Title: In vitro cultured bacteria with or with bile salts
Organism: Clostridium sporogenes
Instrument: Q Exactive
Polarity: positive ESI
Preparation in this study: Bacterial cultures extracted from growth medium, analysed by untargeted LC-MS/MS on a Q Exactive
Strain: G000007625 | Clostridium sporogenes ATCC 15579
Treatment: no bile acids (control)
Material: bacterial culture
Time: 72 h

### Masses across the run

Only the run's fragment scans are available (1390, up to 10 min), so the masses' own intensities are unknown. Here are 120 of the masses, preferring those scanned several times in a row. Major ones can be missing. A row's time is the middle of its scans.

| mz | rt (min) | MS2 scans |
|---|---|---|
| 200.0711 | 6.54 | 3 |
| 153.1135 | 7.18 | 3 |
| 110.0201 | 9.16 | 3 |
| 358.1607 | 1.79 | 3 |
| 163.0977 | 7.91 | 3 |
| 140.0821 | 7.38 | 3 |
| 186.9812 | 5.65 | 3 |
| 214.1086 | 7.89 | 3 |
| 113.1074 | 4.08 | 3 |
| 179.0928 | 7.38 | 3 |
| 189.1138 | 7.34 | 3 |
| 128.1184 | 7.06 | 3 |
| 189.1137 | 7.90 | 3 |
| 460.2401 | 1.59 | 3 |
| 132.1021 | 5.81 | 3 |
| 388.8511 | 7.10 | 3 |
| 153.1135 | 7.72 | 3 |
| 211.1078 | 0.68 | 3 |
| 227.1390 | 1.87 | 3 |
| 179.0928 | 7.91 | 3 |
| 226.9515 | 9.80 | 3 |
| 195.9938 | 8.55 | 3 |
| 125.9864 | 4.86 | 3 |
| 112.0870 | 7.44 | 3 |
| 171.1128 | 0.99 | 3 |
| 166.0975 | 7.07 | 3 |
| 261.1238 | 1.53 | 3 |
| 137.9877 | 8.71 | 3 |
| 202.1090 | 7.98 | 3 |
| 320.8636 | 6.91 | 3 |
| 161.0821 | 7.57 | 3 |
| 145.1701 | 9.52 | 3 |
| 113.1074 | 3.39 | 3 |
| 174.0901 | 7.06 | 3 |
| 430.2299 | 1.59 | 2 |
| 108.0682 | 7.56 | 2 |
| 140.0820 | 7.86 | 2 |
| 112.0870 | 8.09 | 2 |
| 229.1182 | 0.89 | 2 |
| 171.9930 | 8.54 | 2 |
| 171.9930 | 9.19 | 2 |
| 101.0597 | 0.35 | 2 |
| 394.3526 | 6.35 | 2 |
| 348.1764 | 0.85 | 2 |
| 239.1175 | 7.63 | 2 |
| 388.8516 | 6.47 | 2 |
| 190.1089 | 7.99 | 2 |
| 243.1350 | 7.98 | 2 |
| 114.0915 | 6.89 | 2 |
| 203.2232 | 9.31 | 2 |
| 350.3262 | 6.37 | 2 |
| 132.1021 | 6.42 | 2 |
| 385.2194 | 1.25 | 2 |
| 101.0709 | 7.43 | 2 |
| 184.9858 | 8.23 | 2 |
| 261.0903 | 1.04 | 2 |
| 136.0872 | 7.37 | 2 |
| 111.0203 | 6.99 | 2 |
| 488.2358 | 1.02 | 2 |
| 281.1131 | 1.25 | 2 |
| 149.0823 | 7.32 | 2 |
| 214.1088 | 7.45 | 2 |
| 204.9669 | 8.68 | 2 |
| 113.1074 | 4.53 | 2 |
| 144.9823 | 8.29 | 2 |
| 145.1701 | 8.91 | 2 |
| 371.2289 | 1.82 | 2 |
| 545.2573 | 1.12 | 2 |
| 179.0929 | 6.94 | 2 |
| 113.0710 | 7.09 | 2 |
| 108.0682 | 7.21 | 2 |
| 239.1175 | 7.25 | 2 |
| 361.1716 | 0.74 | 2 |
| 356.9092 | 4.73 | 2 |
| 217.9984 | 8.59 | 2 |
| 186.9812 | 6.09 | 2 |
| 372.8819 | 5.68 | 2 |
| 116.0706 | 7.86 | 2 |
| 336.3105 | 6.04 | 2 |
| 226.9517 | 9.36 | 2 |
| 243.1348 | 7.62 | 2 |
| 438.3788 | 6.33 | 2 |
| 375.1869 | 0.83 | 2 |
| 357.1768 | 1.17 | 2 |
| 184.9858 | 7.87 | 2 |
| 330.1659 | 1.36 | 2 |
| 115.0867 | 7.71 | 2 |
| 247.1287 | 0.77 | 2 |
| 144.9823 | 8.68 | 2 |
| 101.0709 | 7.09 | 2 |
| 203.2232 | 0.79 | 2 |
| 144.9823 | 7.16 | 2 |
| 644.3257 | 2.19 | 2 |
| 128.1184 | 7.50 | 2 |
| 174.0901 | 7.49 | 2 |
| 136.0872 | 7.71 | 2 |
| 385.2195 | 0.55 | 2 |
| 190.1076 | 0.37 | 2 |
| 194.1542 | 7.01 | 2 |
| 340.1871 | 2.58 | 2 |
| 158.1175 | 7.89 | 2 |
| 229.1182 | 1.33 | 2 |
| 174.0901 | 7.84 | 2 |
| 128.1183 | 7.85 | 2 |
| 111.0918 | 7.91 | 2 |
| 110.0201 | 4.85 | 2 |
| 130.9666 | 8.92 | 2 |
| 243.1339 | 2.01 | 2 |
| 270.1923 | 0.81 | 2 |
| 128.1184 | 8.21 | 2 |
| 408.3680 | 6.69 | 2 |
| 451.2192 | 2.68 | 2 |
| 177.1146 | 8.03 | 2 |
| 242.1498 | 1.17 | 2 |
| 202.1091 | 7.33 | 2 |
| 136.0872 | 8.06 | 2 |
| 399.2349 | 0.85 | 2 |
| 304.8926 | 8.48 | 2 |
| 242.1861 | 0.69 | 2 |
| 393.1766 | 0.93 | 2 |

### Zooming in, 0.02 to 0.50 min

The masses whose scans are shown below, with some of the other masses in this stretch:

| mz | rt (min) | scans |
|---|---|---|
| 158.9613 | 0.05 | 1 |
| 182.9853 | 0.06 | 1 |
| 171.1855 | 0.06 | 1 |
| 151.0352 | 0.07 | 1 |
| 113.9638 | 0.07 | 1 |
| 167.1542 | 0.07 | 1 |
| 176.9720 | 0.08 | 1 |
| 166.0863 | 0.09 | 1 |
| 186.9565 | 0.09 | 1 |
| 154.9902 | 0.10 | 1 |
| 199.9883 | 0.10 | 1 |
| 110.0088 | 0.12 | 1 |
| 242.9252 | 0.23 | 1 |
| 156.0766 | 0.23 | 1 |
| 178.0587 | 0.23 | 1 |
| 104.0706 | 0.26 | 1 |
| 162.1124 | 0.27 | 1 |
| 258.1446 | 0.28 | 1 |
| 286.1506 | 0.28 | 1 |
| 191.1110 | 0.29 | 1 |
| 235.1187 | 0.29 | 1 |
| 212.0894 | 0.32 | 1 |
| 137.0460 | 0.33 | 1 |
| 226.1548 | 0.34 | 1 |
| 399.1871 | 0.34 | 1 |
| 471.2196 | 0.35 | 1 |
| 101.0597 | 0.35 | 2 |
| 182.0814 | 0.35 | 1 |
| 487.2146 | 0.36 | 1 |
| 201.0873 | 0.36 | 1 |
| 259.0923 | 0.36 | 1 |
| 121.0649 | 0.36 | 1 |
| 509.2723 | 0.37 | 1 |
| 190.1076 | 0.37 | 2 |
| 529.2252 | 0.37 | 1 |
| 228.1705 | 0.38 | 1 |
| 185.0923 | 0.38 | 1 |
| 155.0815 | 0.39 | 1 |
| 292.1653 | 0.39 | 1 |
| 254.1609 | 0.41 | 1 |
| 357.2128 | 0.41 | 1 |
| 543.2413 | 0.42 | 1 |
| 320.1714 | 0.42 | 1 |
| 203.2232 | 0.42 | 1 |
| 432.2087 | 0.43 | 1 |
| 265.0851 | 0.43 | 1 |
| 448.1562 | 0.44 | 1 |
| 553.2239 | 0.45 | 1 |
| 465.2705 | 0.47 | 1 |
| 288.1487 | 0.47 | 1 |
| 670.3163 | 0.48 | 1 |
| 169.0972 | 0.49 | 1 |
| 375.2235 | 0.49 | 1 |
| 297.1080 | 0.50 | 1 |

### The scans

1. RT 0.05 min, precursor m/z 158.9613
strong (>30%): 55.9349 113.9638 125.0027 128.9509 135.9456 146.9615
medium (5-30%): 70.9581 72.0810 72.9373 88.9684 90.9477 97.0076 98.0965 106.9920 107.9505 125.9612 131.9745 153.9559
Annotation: Likely inorganic or metal-containing ion.

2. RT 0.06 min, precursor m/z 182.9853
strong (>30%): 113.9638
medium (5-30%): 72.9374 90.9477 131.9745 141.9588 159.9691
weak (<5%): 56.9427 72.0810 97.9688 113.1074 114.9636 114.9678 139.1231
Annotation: Likely inorganic or metal-containing ion.

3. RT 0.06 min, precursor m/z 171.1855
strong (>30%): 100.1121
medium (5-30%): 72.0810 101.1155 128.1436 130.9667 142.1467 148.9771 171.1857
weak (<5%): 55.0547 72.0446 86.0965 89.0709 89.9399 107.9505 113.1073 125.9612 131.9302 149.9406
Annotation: Ion C10H23N2+, likely [M+H]+ of C10H22N2; structure open. A better scan would help confirm this.
Annotated peaks:
  72.0810 C4H10N+ loss of C6H13N
  100.1121 C6H14N+ loss of C4H9N
  128.1436 C8H18N+ loss of C2H5N
  171.1857 precursor
Structure candidates for C10H22N2 [M+H]+, most likely first:
  0.16 N,N,N',N'-tetraethylethene-1,2-diamine, CCN(C=CN(CC)CC)CC
  0.84 something else

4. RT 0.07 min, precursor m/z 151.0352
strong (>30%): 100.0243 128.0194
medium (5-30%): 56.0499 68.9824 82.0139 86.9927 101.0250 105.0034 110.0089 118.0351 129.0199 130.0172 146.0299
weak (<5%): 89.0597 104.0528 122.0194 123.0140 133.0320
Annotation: Likely magnesium adduct ion: MgC5H7N2O2+.

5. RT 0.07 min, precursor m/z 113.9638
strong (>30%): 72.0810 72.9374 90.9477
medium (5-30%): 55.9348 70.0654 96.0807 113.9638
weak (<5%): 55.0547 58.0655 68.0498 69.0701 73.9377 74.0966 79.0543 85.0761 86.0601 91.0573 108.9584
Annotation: Likely iron adduct ion: FeC2H4NO+. A better scan would help confirm this.

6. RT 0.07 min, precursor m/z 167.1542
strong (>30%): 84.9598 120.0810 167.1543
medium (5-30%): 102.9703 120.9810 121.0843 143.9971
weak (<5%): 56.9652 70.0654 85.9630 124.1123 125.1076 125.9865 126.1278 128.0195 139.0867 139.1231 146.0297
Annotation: Best ion formula, uncertain: C10H19N2+. Possibly formed in the source. Much of the strong signal is not assigned to this ion.

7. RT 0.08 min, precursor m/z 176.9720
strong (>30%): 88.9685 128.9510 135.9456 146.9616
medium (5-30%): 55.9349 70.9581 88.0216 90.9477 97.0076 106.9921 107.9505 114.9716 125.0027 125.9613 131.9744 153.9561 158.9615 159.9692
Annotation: Likely inorganic or metal-containing ion.

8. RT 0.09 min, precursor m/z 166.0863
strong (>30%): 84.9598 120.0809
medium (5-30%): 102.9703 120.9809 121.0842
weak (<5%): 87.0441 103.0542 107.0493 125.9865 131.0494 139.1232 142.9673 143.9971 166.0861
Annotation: Tentatively Phenylalanine, NC(Cc1ccccc1)C(=O)O (C9H11NO2, [M+H]+).
Annotated peaks:
  120.0809 C8H10N+ loss of CH2O2
  166.0861 precursor
Structure candidates for C9H11NO2 [M+H]+, most likely first:
  0.50 Phenylalanine, NC(Cc1ccccc1)C(=O)O
  0.50 something else

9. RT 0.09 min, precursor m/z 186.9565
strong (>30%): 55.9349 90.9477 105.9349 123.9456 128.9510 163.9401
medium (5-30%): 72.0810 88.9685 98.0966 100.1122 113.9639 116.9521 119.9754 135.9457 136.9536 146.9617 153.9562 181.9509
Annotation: Likely inorganic or metal-containing ion.

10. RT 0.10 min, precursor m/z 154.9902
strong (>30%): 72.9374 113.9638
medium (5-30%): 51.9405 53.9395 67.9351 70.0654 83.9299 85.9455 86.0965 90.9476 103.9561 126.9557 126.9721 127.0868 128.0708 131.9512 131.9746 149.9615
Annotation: Likely inorganic or metal-containing ion.

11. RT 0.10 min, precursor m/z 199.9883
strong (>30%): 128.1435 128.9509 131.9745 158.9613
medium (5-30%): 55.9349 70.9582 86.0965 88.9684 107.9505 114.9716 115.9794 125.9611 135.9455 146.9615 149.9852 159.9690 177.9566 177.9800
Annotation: Likely inorganic or metal-containing ion.

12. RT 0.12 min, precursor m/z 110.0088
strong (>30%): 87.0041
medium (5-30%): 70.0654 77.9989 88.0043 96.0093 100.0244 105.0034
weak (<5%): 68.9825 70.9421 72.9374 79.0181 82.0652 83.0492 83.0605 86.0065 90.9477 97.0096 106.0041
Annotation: Likely magnesium adduct ion: MgC3H4NO2+.

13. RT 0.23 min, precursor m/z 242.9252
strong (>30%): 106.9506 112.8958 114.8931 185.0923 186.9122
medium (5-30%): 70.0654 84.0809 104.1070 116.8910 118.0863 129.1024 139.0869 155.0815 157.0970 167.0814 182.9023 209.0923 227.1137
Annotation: Likely inorganic or metal-containing ion. A better scan would help confirm this.

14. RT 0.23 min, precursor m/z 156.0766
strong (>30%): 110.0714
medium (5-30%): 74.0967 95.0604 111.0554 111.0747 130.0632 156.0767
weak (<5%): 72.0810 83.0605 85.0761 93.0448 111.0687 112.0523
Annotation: C6H9N3O2, seen as [M+H]+; assigned to histidine, NC(Cc1c[nH]cn1)C(=O)O.
Annotated peaks:
  95.0604 C5H7N2+ loss of CH3NO2
  110.0714 C5H8N3+ histidine immonium
  111.0554 C5H7N2O+ loss of CH3NO
  156.0767 precursor
Structure candidates for C6H9N3O2 [M+H]+, most likely first:
  0.90 histidine, NC(Cc1c[nH]cn1)C(=O)O
  0.10 something else

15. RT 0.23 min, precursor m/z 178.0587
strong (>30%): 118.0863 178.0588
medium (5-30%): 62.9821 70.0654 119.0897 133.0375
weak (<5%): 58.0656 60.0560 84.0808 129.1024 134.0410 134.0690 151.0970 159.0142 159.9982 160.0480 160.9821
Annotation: Appears at about the same time as scan 14, and together they fit one molecule, C6H9N3O2, as [M+H]+ there and [M+Na]+ here. So this ion is probably C6H9N3NaO2+.

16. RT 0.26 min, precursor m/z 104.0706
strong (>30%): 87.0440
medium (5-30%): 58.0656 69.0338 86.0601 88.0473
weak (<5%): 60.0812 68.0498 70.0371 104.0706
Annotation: Putatively gamma-Aminobutyric acid (C4H9NO2, [M+H]+): C(CCN)C(=O)O The isomer 3-aminoisobutanoic acid (CC(CN)C(=O)O) fits about as well.
Annotated peaks:
  60.0812 C3H10N+ loss of CO2
  68.0498 C4H6N+ loss of 2 H2O
  69.0338 C4H5O+ loss of H2O + NH3
  86.0601 C4H8NO+ loss of H2O
  87.0440 C4H7O2+ loss of NH3
  104.0706 precursor

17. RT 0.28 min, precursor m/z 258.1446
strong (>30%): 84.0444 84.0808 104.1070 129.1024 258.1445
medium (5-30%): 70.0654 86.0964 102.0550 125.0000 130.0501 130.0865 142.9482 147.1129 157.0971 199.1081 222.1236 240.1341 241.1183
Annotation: Ion formula C11H20N3O4+; adduct and structure open. Likely class: Carboxylic acids and derivatives.
Annotated peaks:
  70.0654 C4H8N+
  84.0444 C4H6NO+
  84.0808 C5H10N+
  86.0964 C5H12N+
  102.0550 C4H8NO2+
  104.1070 C5H14NO+
  129.1024 C6H13N2O+
  130.0501 C5H8NO3+
  130.0865 C6H12NO2+
  147.1129 C6H15N2O2+
  157.0971 C7H13N2O2+
  199.1081 C9H15N2O3+ loss of C2H5NO
  222.1236 C11H16N3O2+ loss of 2 H2O
  240.1341 C11H18N3O3+ loss of H2O
  241.1183 C11H17N2O4+ loss of NH3
  258.1445 precursor

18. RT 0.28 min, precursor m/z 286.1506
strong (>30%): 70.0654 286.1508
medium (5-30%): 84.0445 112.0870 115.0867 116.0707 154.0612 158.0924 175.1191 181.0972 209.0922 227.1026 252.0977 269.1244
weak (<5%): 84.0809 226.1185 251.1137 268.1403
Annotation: Ion C11H20N5O4+, likely [M+H]+ of C11H19N5O4; structure open. Likely class: Carboxylic acids and derivatives.
Annotated peaks:
  70.0654 C4H8N+
  84.0445 C4H6NO+
  84.0809 C5H10N+
  112.0870 C5H10N3+
  115.0867 C5H11N2O+
  116.0707 C5H10NO2+
  154.0612 C6H8N3O2+
  158.0924 C6H12N3O2+
  175.1191 C6H15N4O2+
  181.0972 C9H13N2O2+
  209.0922 C10H13N2O3+ loss of CH7N3O
  226.1185 C10H16N3O3+ loss of CH4N2O
  227.1026 C10H15N2O4+ loss of CH5N3
  251.1137 C11H15N4O3+ loss of H2O + NH3
  268.1403 C11H18N5O3+ loss of H2O
  269.1244 C11H17N4O4+ loss of NH3
  286.1508 precursor
Structure candidates for C11H19N5O4 [M+H]+, most likely first:
  0.16 NC(N)=NCCCC(NC(=O)C1CCC(=O)N1)C(=O)O
  0.84 something else

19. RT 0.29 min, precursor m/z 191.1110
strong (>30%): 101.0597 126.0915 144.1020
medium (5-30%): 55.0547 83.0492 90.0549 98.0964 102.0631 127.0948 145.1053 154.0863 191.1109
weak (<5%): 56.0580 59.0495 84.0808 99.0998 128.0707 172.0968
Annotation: Ion formula C8H16NO4+; adduct and structure open. Likely class: Carboxylic acids and derivatives. What was isolated is the M+1 isotope of that ion.

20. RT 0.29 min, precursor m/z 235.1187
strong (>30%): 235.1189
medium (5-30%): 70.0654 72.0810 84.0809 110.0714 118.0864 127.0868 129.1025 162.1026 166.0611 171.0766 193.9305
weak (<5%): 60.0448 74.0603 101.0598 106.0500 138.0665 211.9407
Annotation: Tentatively Cyclo(his-pro), O=C1C(Cc2cnc[nH]2)N=C(O)C2CCCN12 (C11H14N4O2, [M+H]+). Likely class: Carboxylic acids and derivatives.
Annotated peaks:
  60.0448 C2H6NO+
  70.0654 C4H8N+
  72.0810 C4H10N+
  74.0603 C3H8NO+
  84.0809 C5H10N+
  101.0598 C5H9O2+
  110.0714 C5H8N3+
  118.0864 C5H12NO2+
  127.0868 C6H11N2O+
  138.0665 C6H8N3O+ loss of C5H7NO
  162.1026 C9H12N3+ loss of C2H3NO2
  166.0611 C7H8N3O2+ loss of C4H7N
  235.1189 precursor
Structure candidates for C11H14N4O2 [M+H]+, most likely first:
  0.69 Cyclo(his-pro), O=C1C(Cc2cnc[nH]2)N=C(O)C2CCCN12
  0.31 something else

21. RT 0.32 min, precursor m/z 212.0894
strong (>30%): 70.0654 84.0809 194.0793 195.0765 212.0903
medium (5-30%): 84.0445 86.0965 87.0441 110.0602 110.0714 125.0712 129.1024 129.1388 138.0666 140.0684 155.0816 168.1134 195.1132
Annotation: Ion C8H15NNaO4+, likely [M+Na]+ of C8H15NO4; structure open. Likely class: Carboxylic acids and derivatives. This ion alone may not settle the call.
Annotated peaks:
  70.0654 C4H8N+
  84.0445 C4H6NO+
  84.0809 C5H10N+
  86.0965 C5H12N+
  87.0441 C4H7O2+
  110.0602 C6H8NO+
  140.0684 C5H11NNaO2+ loss of C3H4O2
  194.0793 C8H13NNaO3+ loss of H2O
  212.0903 precursor

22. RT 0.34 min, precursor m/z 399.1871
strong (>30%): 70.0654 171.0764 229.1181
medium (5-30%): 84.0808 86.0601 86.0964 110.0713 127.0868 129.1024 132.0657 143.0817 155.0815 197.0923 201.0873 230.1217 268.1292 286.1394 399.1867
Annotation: Ion C17H27N4O7+, likely [M+H]+ of C17H26N4O7; structure open.
Annotated peaks:
  70.0654 C4H8N+
  84.0808 C5H10N+
  86.0601 C4H8NO+
  86.0964 C5H12N+
  110.0713 C5H8N3+
  127.0868 C6H11N2O+
  129.1024 C6H13N2O+
  132.0657 C5H10NO3+
  143.0817 C6H11N2O2+
  155.0815 C7H11N2O2+
  171.0764 C7H11N2O3+
  197.0923 C9H13N2O3+
  201.0873 C8H13N2O4+
  229.1181 C10H17N2O4+
  268.1292 C12H18N3O4+
  286.1394 C12H20N3O5+
  399.1867 precursor

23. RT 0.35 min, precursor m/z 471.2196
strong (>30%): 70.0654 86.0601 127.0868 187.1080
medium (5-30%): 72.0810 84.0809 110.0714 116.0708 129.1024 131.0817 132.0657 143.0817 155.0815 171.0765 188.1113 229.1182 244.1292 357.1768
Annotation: Ion C19H31N6O8+, likely [M+H]+ of C19H30N6O8; structure open.
Annotated peaks:
  70.0654 C4H8N+
  72.0810 C4H10N+
  84.0809 C5H10N+
  86.0601 C4H8NO+
  110.0714 C5H8N3+
  116.0708 C5H10NO2+
  127.0868 C6H11N2O+
  129.1024 C6H13N2O+
  131.0817 C5H11N2O2+
  132.0657 C5H10NO3+
  143.0817 C6H11N2O2+
  155.0815 C7H11N2O2+
  171.0765 C7H11N2O3+
  187.1080 C8H15N2O3+
  229.1182 C10H17N2O4+
  244.1292 C10H18N3O4+
  357.1768 C15H25N4O6+

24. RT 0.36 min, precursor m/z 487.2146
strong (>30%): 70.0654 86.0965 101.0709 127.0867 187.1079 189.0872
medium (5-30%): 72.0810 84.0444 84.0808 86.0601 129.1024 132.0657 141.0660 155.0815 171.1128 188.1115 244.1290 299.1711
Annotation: Low-mass fragments fit 171.1128 C8H15N2O2+, 155.0815 C7H11N2O2+, 141.0660 C6H9N2O2+, 132.0657 C5H10NO3+, 129.1024 C6H13N2O+, 127.0867 C6H11N2O+, 101.0709 C4H9N2O+, 86.0965 C5H12N+, 86.0601 C4H8NO+, 84.0808 C5H10N+, 84.0444 C4H6NO+, 72.0810 C4H10N+, 70.0654 C4H8N+. Ranked ion formulas (unconfirmed): C18H35N2O13+, score 0.18.

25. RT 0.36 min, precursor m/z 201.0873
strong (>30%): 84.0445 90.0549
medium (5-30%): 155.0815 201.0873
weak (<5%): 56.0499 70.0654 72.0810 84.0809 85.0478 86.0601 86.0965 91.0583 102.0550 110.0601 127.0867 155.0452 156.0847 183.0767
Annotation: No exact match. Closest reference: Pyroglutamylvaline, CC(C)C(NC(=O)C1CCC(=O)N1)C(=O)O ([M+H]+ 229.1183), shifted by -28.0313 (-C2H4). That gives C8H12N2O4 ([M+H]+). The scaffold is a hypothesis.
Annotated peaks:
  56.0499 C3H6N+
  70.0654 C4H8N+
  72.0810 C4H10N+
  84.0445 C4H6NO+
  86.0965 C5H12N+
  90.0549 C3H8NO2+
  110.0601 C6H8NO+ loss of C2H5NO3
  127.0867 C6H11N2O+ loss of C2H2O3
  155.0815 C7H11N2O2+ loss of CH2O2
  183.0767 C8H11N2O3+ loss of H2O
  201.0873 precursor

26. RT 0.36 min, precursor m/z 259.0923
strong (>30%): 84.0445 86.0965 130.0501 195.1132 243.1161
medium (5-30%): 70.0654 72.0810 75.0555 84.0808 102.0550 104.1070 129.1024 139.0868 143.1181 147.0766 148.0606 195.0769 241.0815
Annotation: Ion formula C10H15N2O6+; adduct and structure open. Likely class: Carboxylic acids and derivatives.
Annotated peaks:
  70.0654 C4H8N+
  72.0810 C4H10N+
  75.0555 C2H7N2O+
  84.0445 C4H6NO+
  84.0808 C5H10N+
  86.0965 C5H12N+
  102.0550 C4H8NO2+
  129.1024 C6H13N2O+
  130.0501 C5H8NO3+
  139.0868 C7H11N2O+
  143.1181 C7H15N2O+
  147.0766 C5H11N2O3+
  148.0606 C5H10NO4+
  195.0769 C9H11N2O3+ loss of CH2O2 + H2O
  241.0815 C10H13N2O5+ loss of H2O
Structure candidates, most likely first:
  0.16 PyroGlu-Glu, O=C(O)CCC(NC(=O)C1CCC(=O)N1)C(=O)O as [M+H]+
  0.05 Glu-glu, NC(CCC(=O)O)C(=O)NC(CCC(=O)O)C(=O)O as [M+H-H2O]+
  0.79 something else

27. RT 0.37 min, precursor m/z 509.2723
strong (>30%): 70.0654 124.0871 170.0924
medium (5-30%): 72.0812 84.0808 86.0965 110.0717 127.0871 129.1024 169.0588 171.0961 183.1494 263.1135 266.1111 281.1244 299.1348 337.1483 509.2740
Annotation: Ion C23H37N6O7+, likely [M+H]+ of C23H36N6O7; structure open. Likely class: Polypeptides.
Annotated peaks:
  70.0654 C4H8N+
  72.0812 C4H10N+
  84.0808 C5H10N+
  86.0965 C5H12N+
  110.0717 C5H8N3+
  124.0871 C6H10N3+
  127.0871 C6H11N2O+
  129.1024 C6H13N2O+
  170.0924 C7H12N3O2+
  183.1494 C10H19N2O+
  281.1244 C12H17N4O4+
  299.1348 C12H19N4O5+
  337.1483 C10H21N6O7+
  509.2740 precursor
Structure candidates for C23H36N6O7 [M+H]+, most likely first:
  0.16 CCC(C)C(NC(=O)C1CCCN1)C(=O)NC(CCC(=O)O)C(=O)NC(Cc1cn(C)cn1)C(=O)O (in silico)
  0.05 CC(C)CC(NC(=O)C1CCCN1)C(=O)NC(CCC(=O)O)C(=O)NC(Cc1cn(C)cn1)C(=O)O (in silico)
  0.79 something else

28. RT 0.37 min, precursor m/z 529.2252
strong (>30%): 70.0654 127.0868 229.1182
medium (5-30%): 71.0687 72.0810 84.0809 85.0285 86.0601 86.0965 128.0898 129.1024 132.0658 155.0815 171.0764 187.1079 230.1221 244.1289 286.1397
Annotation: Low-mass fragments fit 171.0764 C7H11N2O3+, 155.0815 C7H11N2O2+, 132.0658 C5H10NO3+, 129.1024 C6H13N2O+, 127.0868 C6H11N2O+, 86.0965 C5H12N+, 86.0601 C4H8NO+, 85.0285 C4H5O2+, 84.0809 C5H10N+, 72.0810 C4H10N+, 70.0654 C4H8N+. Ranked ion formulas (unconfirmed): C21H33N6O10+, score 0.10.

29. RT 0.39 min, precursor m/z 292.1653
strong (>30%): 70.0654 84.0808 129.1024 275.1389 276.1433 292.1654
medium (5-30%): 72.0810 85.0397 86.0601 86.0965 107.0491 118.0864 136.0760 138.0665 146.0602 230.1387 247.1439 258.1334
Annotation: Best ion formula, uncertain: C15H22N3O3+. This ion alone may not settle the call.
Annotated peaks:
  70.0654 C4H8N+
  72.0810 C4H10N+
  84.0808 C5H10N+
  85.0397 C3H5N2O+
  86.0601 C4H8NO+
  86.0965 C5H12N+
  107.0491 C7H7O+
  118.0864 C5H12NO2+
  129.1024 C6H13N2O+
  136.0760 C8H10NO+
  138.0665 C6H8N3O+
  146.0602 C9H8NO+
  247.1439 C14H19N2O2+ loss of CH3NO
  275.1389 C15H19N2O3+ loss of NH3
  292.1654 precursor

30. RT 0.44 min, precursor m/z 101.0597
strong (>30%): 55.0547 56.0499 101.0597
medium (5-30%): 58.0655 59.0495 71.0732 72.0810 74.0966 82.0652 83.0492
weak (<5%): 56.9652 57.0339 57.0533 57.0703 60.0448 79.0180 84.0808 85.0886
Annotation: Ion formula C5H9O2+; adduct and structure open. Possibly formed in the source.

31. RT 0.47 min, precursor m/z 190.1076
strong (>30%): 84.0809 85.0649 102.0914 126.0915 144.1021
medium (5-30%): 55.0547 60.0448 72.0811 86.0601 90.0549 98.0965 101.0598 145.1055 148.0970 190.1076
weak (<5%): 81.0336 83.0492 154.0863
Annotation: Appears at about the same time as scan 21, and the two masses fit one molecule, C8H15NO4, as [M+Na]+ there and [M+H]+ here. So this ion is probably C8H16NO4+.
Annotated peaks:
  55.0547 C4H7+
  60.0448 C2H6NO+
  72.0811 C4H10N+
  81.0336 C5H5O+
  83.0492 C5H7O+
  84.0809 C5H10N+
  85.0649 C5H9O+
  86.0601 C4H8NO+
  90.0549 C3H8NO2+
  98.0965 C6H12N+ loss of C2H4O4
  101.0598 C5H9O2+ loss of C3H7NO2
  102.0914 C5H12NO+ loss of C3H4O3
  126.0915 C7H12NO+ loss of CH2O2 + H2O
  144.1021 C7H14NO2+ loss of CH2O2
  148.0970 C6H14NO3+ loss of C2H2O
  190.1076 precursor

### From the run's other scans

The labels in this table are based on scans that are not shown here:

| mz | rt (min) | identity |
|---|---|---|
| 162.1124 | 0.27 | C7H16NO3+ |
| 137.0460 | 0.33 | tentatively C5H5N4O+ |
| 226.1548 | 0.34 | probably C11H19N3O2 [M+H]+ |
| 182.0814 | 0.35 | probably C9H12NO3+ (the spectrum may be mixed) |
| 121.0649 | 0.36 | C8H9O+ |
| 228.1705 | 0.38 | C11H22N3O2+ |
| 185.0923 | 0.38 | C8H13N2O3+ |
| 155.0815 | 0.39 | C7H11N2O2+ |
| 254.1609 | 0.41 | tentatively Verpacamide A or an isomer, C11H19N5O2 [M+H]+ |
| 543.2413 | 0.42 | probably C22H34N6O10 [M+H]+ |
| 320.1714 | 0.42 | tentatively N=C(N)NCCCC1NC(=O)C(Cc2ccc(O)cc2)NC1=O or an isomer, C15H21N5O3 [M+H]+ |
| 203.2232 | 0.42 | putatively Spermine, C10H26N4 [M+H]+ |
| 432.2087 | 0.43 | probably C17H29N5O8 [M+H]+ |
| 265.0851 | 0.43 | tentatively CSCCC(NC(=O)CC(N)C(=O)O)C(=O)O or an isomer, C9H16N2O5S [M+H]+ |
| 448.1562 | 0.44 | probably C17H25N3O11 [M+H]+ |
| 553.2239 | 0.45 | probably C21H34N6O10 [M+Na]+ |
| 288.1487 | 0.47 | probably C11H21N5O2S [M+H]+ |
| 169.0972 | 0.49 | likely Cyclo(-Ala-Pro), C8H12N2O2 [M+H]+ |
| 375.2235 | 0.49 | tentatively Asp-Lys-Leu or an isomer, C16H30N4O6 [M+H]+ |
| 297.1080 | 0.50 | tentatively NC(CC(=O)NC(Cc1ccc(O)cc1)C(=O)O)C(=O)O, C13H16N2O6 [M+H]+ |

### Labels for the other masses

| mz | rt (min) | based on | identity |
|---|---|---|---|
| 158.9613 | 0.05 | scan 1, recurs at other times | probably an inorganic or metal-containing ion (perhaps background, or a peak's tail) |
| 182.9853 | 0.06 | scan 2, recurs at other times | probably an inorganic or metal-containing ion (perhaps background, or a peak's tail) |
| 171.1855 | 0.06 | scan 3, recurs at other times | probably C10H22N2 [M+H]+ (perhaps background, or a peak's tail) |
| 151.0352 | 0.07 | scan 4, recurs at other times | probably a magnesium adduct ion (perhaps background, or a peak's tail) |
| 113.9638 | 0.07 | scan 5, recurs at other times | probably an iron adduct ion (perhaps background, or a peak's tail) |
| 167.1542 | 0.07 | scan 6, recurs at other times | tentatively C10H19N2+ (the spectrum may be mixed) (perhaps background, or a peak's tail) |
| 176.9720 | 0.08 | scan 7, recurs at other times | probably an inorganic or metal-containing ion (perhaps background, or a peak's tail) |
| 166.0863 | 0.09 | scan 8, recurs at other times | tentatively Phenylalanine, C9H11NO2 [M+H]+ (perhaps background, or a peak's tail) |
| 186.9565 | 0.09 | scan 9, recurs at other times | probably an inorganic or metal-containing ion (perhaps background, or a peak's tail) |
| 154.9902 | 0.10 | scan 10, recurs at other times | probably an inorganic or metal-containing ion (perhaps background, or a peak's tail) |
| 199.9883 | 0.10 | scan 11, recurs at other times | probably an inorganic or metal-containing ion (perhaps background, or a peak's tail) |
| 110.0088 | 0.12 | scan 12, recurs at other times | probably a magnesium adduct ion (perhaps background, or a peak's tail) |
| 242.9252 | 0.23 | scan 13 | probably an inorganic or metal-containing ion |
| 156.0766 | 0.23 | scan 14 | histidine, C6H9N3O2 [M+H]+ |
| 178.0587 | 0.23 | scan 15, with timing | probably [M+Na]+ of the molecule that gives 156.0766 (histidine) |
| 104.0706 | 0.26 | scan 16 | putatively gamma-Aminobutyric acid or an isomer, C4H9NO2 [M+H]+ |
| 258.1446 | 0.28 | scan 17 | C11H20N3O4+ |
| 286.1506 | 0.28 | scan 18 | probably C11H19N5O4 [M+H]+ |
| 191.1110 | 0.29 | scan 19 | perhaps an isotope peak of C8H16NO4+ |
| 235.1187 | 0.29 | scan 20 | tentatively Cyclo(his-pro), C11H14N4O2 [M+H]+ |
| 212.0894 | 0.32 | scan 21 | probably C8H15NO4 [M+Na]+ |
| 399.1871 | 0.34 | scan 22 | probably C17H26N4O7 [M+H]+ |
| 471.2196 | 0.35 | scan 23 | probably C19H30N6O8 [M+H]+ |
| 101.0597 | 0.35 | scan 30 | probably C5H9O2+ |
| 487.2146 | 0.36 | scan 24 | unlabelled |
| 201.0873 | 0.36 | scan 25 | probably C8H12N2O4 [M+H]+ |
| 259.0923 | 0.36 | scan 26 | C10H15N2O6+ |
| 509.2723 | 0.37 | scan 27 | probably C23H36N6O7 [M+H]+ |
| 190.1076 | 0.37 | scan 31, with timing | probably [M+H]+ of the molecule that gives 212.0894 (C8H15NO4) |
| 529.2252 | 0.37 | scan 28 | unlabelled |
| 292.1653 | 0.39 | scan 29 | tentatively C15H22N3O3+ |
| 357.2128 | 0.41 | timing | probably [M+H-H2O]+ of the molecule that gives 375.2235 (tentatively Asp-Lys-Leu or an isomer) |
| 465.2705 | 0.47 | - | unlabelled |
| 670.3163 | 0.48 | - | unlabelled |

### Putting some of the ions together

- At 0.23 min, 2 masses probably come from one molecule, histidine (C6H9N3O2): 156.0766 [M+H]+ and 178.0587 [M+Na]+.
- At 0.32 min, 2 masses probably come from one molecule, C8H15NO4: 212.0894 [M+Na]+ and 190.1076 [M+H]+.
- At 0.49 min, 2 masses probably come from one molecule, tentatively Asp-Lys-Leu or an isomer (C16H30N4O6): 375.2235 [M+H]+ and 357.2128 [M+H-H2O]+.